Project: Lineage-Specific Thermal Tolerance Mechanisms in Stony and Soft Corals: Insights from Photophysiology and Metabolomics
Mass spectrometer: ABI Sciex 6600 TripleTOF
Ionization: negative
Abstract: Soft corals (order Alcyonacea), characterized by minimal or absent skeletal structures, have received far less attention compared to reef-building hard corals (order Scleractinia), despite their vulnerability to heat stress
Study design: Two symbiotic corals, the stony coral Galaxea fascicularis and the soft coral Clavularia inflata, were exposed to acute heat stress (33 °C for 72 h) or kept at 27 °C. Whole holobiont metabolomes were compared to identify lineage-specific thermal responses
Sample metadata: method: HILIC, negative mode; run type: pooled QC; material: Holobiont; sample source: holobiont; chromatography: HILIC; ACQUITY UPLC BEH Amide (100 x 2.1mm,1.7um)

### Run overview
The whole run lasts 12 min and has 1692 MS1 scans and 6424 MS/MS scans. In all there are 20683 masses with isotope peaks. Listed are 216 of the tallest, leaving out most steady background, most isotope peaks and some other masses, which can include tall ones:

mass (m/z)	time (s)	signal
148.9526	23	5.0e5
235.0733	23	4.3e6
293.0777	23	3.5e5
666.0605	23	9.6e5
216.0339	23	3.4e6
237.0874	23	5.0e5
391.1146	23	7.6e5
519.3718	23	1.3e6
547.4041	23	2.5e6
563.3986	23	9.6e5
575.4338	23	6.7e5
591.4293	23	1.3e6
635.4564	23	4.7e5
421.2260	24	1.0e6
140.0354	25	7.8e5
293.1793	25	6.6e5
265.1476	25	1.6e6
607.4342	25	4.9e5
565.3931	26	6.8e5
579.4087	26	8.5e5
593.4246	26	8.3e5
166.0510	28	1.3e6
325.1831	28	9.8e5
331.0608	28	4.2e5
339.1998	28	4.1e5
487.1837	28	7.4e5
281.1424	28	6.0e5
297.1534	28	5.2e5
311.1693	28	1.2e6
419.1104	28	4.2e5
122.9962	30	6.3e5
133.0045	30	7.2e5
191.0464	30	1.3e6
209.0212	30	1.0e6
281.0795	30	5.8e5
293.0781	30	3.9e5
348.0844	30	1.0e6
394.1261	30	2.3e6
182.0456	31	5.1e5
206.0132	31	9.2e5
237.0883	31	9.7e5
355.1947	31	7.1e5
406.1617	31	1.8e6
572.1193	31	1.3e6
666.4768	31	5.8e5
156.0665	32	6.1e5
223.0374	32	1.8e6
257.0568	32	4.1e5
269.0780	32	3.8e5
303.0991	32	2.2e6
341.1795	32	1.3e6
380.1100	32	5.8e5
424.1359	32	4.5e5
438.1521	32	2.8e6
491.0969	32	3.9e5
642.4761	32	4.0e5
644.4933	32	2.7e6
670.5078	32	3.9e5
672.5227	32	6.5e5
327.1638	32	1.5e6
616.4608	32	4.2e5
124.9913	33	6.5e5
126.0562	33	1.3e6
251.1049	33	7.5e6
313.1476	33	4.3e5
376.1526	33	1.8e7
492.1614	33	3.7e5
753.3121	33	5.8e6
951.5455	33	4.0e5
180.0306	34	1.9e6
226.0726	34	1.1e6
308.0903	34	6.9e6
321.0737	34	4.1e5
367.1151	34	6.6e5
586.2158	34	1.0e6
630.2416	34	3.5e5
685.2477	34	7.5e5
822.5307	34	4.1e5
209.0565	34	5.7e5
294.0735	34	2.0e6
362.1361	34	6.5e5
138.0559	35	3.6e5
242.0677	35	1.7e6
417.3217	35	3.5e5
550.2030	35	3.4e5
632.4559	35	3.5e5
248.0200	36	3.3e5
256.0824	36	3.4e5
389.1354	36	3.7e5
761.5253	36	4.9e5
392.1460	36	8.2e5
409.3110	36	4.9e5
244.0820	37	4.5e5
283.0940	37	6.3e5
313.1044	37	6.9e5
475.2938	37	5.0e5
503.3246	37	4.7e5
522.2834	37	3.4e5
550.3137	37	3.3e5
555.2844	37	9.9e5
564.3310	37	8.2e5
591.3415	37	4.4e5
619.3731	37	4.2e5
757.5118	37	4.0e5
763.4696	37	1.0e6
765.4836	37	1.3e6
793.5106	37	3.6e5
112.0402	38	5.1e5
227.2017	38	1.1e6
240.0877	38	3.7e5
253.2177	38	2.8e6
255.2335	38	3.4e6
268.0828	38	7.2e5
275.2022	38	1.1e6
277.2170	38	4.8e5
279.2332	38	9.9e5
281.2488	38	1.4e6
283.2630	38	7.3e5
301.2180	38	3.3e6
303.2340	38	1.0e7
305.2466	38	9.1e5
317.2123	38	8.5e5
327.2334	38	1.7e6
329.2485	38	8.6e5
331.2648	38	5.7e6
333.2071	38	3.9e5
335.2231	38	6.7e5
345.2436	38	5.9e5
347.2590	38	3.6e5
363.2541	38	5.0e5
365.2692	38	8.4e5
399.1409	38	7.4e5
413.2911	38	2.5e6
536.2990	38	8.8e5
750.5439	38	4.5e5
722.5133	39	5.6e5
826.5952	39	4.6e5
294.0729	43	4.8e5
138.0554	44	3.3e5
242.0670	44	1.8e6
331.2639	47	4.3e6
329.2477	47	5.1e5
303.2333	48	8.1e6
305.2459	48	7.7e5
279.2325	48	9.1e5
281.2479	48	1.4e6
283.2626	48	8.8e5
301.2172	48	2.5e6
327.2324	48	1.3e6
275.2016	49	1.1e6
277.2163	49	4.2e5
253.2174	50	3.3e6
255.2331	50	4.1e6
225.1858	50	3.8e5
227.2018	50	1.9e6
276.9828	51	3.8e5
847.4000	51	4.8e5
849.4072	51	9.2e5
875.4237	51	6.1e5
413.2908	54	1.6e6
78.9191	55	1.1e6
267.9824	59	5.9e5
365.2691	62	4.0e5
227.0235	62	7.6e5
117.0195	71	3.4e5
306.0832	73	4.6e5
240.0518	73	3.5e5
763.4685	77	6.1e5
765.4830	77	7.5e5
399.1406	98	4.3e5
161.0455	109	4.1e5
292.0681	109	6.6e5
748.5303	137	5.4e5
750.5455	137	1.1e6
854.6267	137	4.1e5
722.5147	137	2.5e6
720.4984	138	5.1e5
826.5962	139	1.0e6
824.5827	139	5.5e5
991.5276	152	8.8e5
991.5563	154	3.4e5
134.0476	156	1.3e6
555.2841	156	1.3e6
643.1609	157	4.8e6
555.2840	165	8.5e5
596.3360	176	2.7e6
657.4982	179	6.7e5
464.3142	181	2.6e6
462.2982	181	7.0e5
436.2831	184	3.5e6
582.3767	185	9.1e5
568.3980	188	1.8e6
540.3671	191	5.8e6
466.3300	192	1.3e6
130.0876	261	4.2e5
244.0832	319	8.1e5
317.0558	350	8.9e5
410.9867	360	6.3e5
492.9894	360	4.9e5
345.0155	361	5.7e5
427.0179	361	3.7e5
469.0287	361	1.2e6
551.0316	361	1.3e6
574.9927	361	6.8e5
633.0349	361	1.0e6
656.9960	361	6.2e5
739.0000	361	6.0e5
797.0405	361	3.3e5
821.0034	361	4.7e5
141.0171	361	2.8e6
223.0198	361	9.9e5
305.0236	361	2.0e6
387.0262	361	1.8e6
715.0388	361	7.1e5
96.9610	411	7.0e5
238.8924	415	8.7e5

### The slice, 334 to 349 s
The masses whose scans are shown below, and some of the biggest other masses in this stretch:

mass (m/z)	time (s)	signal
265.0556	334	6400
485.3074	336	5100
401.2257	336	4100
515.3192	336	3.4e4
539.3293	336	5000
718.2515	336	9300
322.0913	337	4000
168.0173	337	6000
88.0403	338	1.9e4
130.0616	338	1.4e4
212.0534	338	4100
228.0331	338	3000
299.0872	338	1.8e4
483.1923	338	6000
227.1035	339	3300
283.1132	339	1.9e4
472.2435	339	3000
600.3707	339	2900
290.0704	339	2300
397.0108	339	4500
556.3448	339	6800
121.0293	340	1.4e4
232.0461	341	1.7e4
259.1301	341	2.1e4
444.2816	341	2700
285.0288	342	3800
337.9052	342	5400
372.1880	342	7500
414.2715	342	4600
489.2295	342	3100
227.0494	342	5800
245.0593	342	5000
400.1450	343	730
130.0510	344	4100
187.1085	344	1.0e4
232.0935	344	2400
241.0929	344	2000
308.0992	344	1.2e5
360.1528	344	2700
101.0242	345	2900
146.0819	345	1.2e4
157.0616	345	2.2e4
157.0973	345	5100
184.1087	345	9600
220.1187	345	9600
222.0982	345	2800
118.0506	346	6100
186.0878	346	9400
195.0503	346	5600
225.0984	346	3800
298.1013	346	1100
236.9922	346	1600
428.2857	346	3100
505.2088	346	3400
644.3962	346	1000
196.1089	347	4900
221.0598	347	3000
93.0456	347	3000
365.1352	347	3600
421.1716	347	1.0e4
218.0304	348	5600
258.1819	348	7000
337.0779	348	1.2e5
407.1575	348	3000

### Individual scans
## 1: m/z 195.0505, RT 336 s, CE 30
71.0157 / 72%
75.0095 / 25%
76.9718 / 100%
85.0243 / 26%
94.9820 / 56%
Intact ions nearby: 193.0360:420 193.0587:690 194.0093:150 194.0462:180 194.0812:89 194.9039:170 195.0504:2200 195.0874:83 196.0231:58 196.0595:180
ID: Ion formula probably C6H11O7-. Some main peaks are unassigned, so the spectrum may be mixed.

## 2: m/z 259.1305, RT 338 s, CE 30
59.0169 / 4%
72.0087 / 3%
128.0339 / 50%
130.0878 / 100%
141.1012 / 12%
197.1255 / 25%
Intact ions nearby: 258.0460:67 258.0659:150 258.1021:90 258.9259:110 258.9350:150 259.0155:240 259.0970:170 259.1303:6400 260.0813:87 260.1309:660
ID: The ion is C11H19N2O5-. Class: Carboxylic acids and derivatives. A better scan would help confirm this.
Peak assignments:
128.0339 = C5H6NO3-
130.0878 = C6H12NO2-

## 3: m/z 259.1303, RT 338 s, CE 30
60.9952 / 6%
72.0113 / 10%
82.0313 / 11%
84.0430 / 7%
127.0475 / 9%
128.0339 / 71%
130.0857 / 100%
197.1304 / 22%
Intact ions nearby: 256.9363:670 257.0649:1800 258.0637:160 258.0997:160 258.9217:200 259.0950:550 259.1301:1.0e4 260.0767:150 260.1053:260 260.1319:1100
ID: The ion is C11H19N2O5-. Class: Carboxylic acids and derivatives. A better scan would help confirm this.
Peak assignments:
128.0339 = C5H6NO3-
130.0857 = C6H12NO2-
197.1304 = C10H17N2O2-

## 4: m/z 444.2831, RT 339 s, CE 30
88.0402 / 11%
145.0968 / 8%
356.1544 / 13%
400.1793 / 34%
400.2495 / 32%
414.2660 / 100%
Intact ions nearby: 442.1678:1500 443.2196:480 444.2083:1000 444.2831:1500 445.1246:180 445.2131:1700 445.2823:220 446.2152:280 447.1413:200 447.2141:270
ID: Ion formula probably C20H38N5O6-. A better scan would help confirm this.

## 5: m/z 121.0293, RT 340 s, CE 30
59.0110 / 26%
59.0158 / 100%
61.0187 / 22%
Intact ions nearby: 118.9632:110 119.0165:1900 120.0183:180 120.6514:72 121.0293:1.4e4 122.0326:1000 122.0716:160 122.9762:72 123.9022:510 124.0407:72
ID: The ion is C7H5O2-. A better scan would help confirm this. Some main peaks are unassigned, so the spectrum may be mixed.

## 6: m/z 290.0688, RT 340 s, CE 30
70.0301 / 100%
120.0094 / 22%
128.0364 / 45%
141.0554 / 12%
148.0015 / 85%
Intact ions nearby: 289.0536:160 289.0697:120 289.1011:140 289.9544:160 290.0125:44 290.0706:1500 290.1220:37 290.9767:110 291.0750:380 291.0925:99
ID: Tentative formulas, best first: C14H12NO6-, score 0.57; C11H16NO6S-, score 0.12. Top candidate: [M-H]- of C14H13NO6. Assuming C14H12NO6-: peaks explained: 128.0364 C5H6NO3-, 70.0301 C3H4NO-.

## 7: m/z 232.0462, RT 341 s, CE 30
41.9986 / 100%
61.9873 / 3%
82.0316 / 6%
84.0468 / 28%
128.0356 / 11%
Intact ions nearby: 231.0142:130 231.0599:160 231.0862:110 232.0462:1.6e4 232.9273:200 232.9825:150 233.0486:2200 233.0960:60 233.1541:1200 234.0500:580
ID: Ion C8H10NO7-; neutral C8H11NO7, RDBE 4; structure open.
Peak assignments:
41.9986 = CNO-
84.0468 = C4H6NO-
128.0356 = C5H6NO3-

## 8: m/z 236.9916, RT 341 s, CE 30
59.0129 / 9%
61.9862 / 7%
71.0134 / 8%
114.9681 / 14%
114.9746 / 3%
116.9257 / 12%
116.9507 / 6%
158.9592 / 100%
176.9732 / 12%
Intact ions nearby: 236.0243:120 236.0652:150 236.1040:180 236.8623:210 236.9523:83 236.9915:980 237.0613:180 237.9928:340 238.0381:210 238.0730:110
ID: Likely inorganic or metal-containing ion.

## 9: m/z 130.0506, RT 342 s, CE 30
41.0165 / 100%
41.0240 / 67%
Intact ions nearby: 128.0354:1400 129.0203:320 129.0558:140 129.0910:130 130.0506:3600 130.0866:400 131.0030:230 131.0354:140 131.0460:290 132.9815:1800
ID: The ion is C5H8NO3-. A better scan would help confirm this. Some main peaks are unassigned, so the spectrum may be mixed.

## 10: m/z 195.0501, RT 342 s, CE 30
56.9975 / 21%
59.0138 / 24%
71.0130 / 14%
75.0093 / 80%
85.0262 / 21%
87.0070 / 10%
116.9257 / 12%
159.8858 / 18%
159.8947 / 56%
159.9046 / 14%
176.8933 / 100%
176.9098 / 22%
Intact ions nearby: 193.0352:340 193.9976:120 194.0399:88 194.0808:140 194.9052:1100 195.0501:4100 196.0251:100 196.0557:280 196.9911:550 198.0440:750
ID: The ion is C6H11O7-. Some main peaks are unassigned, so the spectrum may be mixed.

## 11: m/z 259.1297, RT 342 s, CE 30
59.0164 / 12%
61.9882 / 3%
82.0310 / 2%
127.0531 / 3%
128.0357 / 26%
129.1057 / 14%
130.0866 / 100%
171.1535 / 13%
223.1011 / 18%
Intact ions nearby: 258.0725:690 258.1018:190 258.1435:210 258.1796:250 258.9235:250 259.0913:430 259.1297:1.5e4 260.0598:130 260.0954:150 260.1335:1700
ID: The ion is C11H19N2O5-. Class: Carboxylic acids and derivatives.
Peak assignments:
128.0357 = C5H6NO3-
130.0866 = C6H12NO2-

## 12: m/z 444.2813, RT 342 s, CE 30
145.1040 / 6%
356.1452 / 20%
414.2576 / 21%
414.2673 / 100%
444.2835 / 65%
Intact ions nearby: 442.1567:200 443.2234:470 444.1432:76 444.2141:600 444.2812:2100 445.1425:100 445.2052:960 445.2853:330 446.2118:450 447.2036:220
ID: Ion formula probably C20H38N5O6-. A better scan would help confirm this.
Peak assignments:
414.2673 = C19H36N5O5-
444.2835 = C20H38N5O6- precursor

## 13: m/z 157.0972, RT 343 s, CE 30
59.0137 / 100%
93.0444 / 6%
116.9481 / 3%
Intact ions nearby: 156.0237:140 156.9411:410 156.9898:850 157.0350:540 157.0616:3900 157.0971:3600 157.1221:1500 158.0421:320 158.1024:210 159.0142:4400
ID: Ion C7H13N2O2-, likely [M-H]- of C7H14N2O2; structure open. A better scan would help confirm this. The spectrum may be mixed.
Peak assignments:
59.0137 = C2H3O2-
93.0444 = C5H5N2-

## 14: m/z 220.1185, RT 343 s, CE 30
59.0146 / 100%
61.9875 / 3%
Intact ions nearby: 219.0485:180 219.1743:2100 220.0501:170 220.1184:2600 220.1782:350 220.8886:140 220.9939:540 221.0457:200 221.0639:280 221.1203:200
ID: Ion C9H18NO5-, likely [M-H]- of C9H19NO5; structure open.
Peak assignments:
59.0146 = C2H3O2-

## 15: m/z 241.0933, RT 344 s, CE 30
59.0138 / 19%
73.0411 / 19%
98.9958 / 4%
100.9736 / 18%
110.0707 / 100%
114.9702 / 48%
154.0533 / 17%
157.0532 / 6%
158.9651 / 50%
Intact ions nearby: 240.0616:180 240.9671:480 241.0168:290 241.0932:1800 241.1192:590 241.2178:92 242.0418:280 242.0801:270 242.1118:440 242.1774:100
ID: Tentatively Ser-His, NC(CO)C(=O)NC(Cc1cnc[nH]1)C(=O)O or a related isomer (C9H14N4O4, [M-H]-). A better scan would help confirm this.
Peak assignments:
59.0138 = C2H3O2-
73.0411 = C2H5N2O-
110.0707 = C5H8N3-
Candidates, with the chance of each:
Ser-His, NC(CO)C(=O)NC(Cc1cnc[nH]1)C(=O)O as [M-H]- 0.24
2-acetamido-3-(1H-imidazol-5-yl)propanamide, CC(=O)NC(Cc1cnc[nH]1)C(N)=O as [M+HCOO]- 0.07
Nt-Histidinylalanine, NC(Cc1cn(CC(N)C(=O)O)cn1)C(=O)O as [M-H]- 0.05
not listed 0.64

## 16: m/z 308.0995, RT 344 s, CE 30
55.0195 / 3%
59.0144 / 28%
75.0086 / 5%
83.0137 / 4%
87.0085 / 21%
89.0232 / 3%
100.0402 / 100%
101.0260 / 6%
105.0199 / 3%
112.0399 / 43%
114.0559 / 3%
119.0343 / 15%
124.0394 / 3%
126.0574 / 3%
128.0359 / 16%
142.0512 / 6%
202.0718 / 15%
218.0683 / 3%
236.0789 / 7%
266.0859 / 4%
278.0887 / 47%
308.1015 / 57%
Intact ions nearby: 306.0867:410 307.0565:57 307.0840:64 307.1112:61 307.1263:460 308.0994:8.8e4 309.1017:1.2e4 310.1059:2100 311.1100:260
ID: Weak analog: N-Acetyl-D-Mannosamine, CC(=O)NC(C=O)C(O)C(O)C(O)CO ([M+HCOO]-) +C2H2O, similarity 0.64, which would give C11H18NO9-. Tentative formulas, best first: C11H18NO9-, score 0.74. Top candidate: [M-H]- of C11H19NO9. Assuming C11H18NO9-: peaks explained: 278.0887 C10H16NO8-, 266.0859 C9H16NO8-, 236.0789 C8H14NO7-, 202.0718 C8H12NO5-, 142.0512 C6H8NO3-, 128.0359 C5H6NO3-, 119.0343 C4H7O4-, 112.0399 C5H6NO2-, 100.0402 C4H6NO2-, 87.0085 C3H3O3-, 75.0086 C2H3O3-, 59.0144 C2H3O2-. Losses from the precursor: CH2O to 278.0887, C6H12O6 to 128.0359.

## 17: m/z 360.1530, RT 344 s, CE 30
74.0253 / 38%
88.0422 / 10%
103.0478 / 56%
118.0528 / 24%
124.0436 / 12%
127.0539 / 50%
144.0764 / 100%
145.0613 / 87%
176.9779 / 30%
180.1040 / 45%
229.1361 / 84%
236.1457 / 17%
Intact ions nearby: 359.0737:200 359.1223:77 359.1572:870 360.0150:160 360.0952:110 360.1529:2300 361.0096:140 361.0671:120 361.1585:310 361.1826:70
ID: Tentative formulas, best first: C15H27N3O3PS-, score 0.16. By mass alone: 144.0764 C5H10N3O2-, 74.0253 C2H4NO2-. Possible markers: 74.0253 (glycinate).

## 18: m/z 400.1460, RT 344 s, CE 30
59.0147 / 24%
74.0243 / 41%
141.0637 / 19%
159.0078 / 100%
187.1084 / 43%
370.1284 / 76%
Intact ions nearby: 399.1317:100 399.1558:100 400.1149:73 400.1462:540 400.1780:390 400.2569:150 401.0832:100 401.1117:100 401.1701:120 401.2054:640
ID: By mass alone: 74.0243 C2H4NO2-, 59.0147 C2H3O2-. Possible markers: 74.0243 (glycinate). The spectrum may be mixed.

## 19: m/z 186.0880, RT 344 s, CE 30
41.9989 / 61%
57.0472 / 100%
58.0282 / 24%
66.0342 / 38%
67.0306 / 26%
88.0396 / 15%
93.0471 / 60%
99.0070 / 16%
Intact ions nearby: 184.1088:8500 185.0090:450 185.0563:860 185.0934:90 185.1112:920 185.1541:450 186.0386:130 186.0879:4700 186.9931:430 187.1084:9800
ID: Ion C7H12N3O3-, likely [M-H]- of C7H13N3O3; structure open. Class: Carboxylic acids and derivatives. A better scan would help confirm this.
Peak assignments:
41.9989 = CNO-
57.0472 = C2H5N2-
58.0282 = C2H4NO-
66.0342 = C4H4N-
67.0306 = C3H3N2-
88.0396 = C3H6NO2-
93.0471 = C5H5N2-

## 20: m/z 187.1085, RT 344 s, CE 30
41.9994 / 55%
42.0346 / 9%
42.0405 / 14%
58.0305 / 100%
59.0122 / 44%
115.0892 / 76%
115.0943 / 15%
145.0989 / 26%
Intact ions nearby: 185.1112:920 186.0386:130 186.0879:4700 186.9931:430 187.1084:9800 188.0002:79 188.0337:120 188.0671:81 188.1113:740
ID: Ion C8H15N2O3-, likely [M-H]- of C8H16N2O3; structure open.
Peak assignments:
41.9994 = CNO-
42.0346 = C2H4N-
58.0305 = C2H4NO-
59.0122 = C2H3O2-
145.0989 = C6H13N2O2-
Candidates for C8H16N2O3 [M-H]-, with the chance of each:
3-(3-acetamidopropylamino)propanoic acid, CC(=O)NCCCNCCC(=O)O 0.39
N-alpha-acetyllysine, CC(=O)NC(CCCCN)C(=O)O 0.05
not listed 0.56

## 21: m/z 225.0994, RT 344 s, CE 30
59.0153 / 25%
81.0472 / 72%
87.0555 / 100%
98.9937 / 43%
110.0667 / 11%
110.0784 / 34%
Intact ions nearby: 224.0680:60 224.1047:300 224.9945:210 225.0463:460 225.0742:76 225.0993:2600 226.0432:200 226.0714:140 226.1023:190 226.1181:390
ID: Ion C9H13N4O3-, likely [M-H]- of C9H14N4O3; structure open. A better scan would help confirm this.
Peak assignments:
59.0153 = C2H3O2-
81.0472 = C4H5N2-
87.0555 = C3H7N2O-
Candidates for C9H14N4O3 [M-H]-, with the chance of each:
Carnosine, NCCC(=O)NC(Cc1cnc[nH]1)C(=O)O 0.30
Alanylhistidine, CC(N)C(=O)NC(Cc1cnc[nH]1)C(=O)O 0.04
not listed 0.66

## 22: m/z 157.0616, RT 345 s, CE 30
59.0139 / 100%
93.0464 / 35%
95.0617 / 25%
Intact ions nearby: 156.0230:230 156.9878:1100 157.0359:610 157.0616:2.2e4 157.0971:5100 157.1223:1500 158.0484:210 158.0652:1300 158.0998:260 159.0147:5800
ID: The ion is C6H9N2O3-.
Peak assignments:
59.0139 = C2H3O2-
93.0464 = C5H5N2-
95.0617 = C5H7N2-
Candidates for C6H10N2O3 [M-H]-, with the chance of each:
5-hydroxyectoine, CC1=NC(C(=O)O)C(O)CN1 0.26
5-hydroxyiminopiperidine-2-carboxylic acid, O=C(O)C1CCC(=NO)CN1 0.09
2-(3-oxopiperazin-2-yl)acetic acid, O=C(O)CC1NCCNC1=O 0.06
not listed 0.59

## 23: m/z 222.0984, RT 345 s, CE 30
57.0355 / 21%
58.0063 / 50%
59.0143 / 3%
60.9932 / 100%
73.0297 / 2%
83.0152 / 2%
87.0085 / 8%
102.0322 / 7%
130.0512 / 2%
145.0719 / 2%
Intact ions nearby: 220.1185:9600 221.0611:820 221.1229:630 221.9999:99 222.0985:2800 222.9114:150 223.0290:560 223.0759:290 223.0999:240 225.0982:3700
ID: Ion formula probably C8H16NO6-.
Peak assignments:
57.0355 = C3H5O-
60.9932 = CHO3-
87.0085 = C3H3O3-

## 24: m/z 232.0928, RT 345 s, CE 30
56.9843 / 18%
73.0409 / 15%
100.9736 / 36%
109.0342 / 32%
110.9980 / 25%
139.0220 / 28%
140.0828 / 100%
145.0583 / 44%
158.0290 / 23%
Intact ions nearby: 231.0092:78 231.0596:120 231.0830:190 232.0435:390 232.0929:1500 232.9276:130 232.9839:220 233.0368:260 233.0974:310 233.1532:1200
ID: Elutes with scan 19, and together they fit one molecule, C7H13N3O3, as [M-H]- there and [M+HCOO]- here. The ion is then C8H14N3O5-.

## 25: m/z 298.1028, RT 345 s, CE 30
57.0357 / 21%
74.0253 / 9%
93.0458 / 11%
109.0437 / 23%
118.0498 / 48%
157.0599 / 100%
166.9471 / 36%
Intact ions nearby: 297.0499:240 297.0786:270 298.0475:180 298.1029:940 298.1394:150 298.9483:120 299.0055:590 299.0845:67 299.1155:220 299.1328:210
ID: By mass alone: 118.0498 C4H8NO3-, 74.0253 C2H4NO2-, 57.0357 C3H5O-.

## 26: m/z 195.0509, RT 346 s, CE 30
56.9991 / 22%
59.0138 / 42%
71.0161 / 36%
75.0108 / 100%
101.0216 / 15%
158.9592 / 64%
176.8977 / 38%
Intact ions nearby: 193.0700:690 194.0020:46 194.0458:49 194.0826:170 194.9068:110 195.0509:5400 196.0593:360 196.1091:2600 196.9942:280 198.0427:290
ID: The ion is C6H11O7-. A better scan would help confirm this. Some main peaks are unassigned, so the spectrum may be mixed.

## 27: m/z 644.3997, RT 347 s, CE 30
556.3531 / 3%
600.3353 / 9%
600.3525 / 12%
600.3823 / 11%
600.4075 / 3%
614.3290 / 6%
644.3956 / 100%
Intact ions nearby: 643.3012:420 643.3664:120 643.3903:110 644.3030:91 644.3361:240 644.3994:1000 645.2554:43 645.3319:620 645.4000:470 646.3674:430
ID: Tentative formulas, best first: C33H58NO11-, score 0.22. Losses from the precursor: CO2 to 600.4075.

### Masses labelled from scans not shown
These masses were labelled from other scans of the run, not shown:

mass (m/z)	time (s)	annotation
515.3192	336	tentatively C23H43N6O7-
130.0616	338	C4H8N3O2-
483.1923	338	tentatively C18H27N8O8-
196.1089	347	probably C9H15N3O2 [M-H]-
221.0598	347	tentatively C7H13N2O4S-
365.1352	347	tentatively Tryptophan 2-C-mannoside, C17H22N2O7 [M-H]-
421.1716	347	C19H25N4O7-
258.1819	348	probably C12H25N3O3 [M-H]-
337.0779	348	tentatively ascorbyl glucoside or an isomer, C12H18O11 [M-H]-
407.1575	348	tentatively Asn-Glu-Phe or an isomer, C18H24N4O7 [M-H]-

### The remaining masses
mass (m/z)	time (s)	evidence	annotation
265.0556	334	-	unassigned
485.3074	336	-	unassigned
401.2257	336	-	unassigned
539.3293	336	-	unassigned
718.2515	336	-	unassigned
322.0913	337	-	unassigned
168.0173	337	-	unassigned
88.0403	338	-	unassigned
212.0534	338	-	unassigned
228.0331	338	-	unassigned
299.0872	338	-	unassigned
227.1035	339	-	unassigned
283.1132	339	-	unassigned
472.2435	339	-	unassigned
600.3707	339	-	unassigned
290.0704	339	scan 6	unassigned
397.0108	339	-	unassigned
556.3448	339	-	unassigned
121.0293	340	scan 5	probably C7H5O2- (the spectrum may be mixed)
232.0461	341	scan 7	C8H10NO7-
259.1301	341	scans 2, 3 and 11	probably C11H19N2O5-
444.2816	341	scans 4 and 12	tentatively C20H38N5O6-
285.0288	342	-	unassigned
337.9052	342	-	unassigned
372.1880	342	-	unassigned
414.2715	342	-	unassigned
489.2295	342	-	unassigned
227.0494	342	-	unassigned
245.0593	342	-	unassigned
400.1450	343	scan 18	unassigned
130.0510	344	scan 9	probably C5H8NO3- (the spectrum may be mixed)
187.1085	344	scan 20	probably C8H16N2O3 [M-H]-
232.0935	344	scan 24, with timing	probably [M+HCOO]- of the molecule that gives 186.0878 (C7H13N3O3)
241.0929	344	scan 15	tentatively Ser-His or an isomer, C9H14N4O4 [M-H]-
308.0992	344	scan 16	unassigned
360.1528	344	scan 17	unassigned
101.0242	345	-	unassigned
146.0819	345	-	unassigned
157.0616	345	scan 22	C6H9N2O3-
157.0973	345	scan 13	probably C7H14N2O2 [M-H]- (the spectrum may be mixed)
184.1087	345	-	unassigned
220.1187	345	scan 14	probably C9H19NO5 [M-H]-
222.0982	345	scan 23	tentatively C8H16NO6-
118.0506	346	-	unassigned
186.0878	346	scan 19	probably C7H13N3O3 [M-H]-
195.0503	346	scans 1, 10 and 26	tentatively C6H11O7- (the spectrum may be mixed)
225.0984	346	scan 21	probably C9H14N4O3 [M-H]-
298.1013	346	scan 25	unassigned
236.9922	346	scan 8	probably an inorganic or metal-containing ion
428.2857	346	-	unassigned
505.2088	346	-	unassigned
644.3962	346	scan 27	unassigned
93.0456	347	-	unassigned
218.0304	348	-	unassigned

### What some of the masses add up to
- At 346 s, 2 masses probably come from one molecule, C7H13N3O3: 186.0878 [M-H]- and 232.0935 [M+HCOO]-.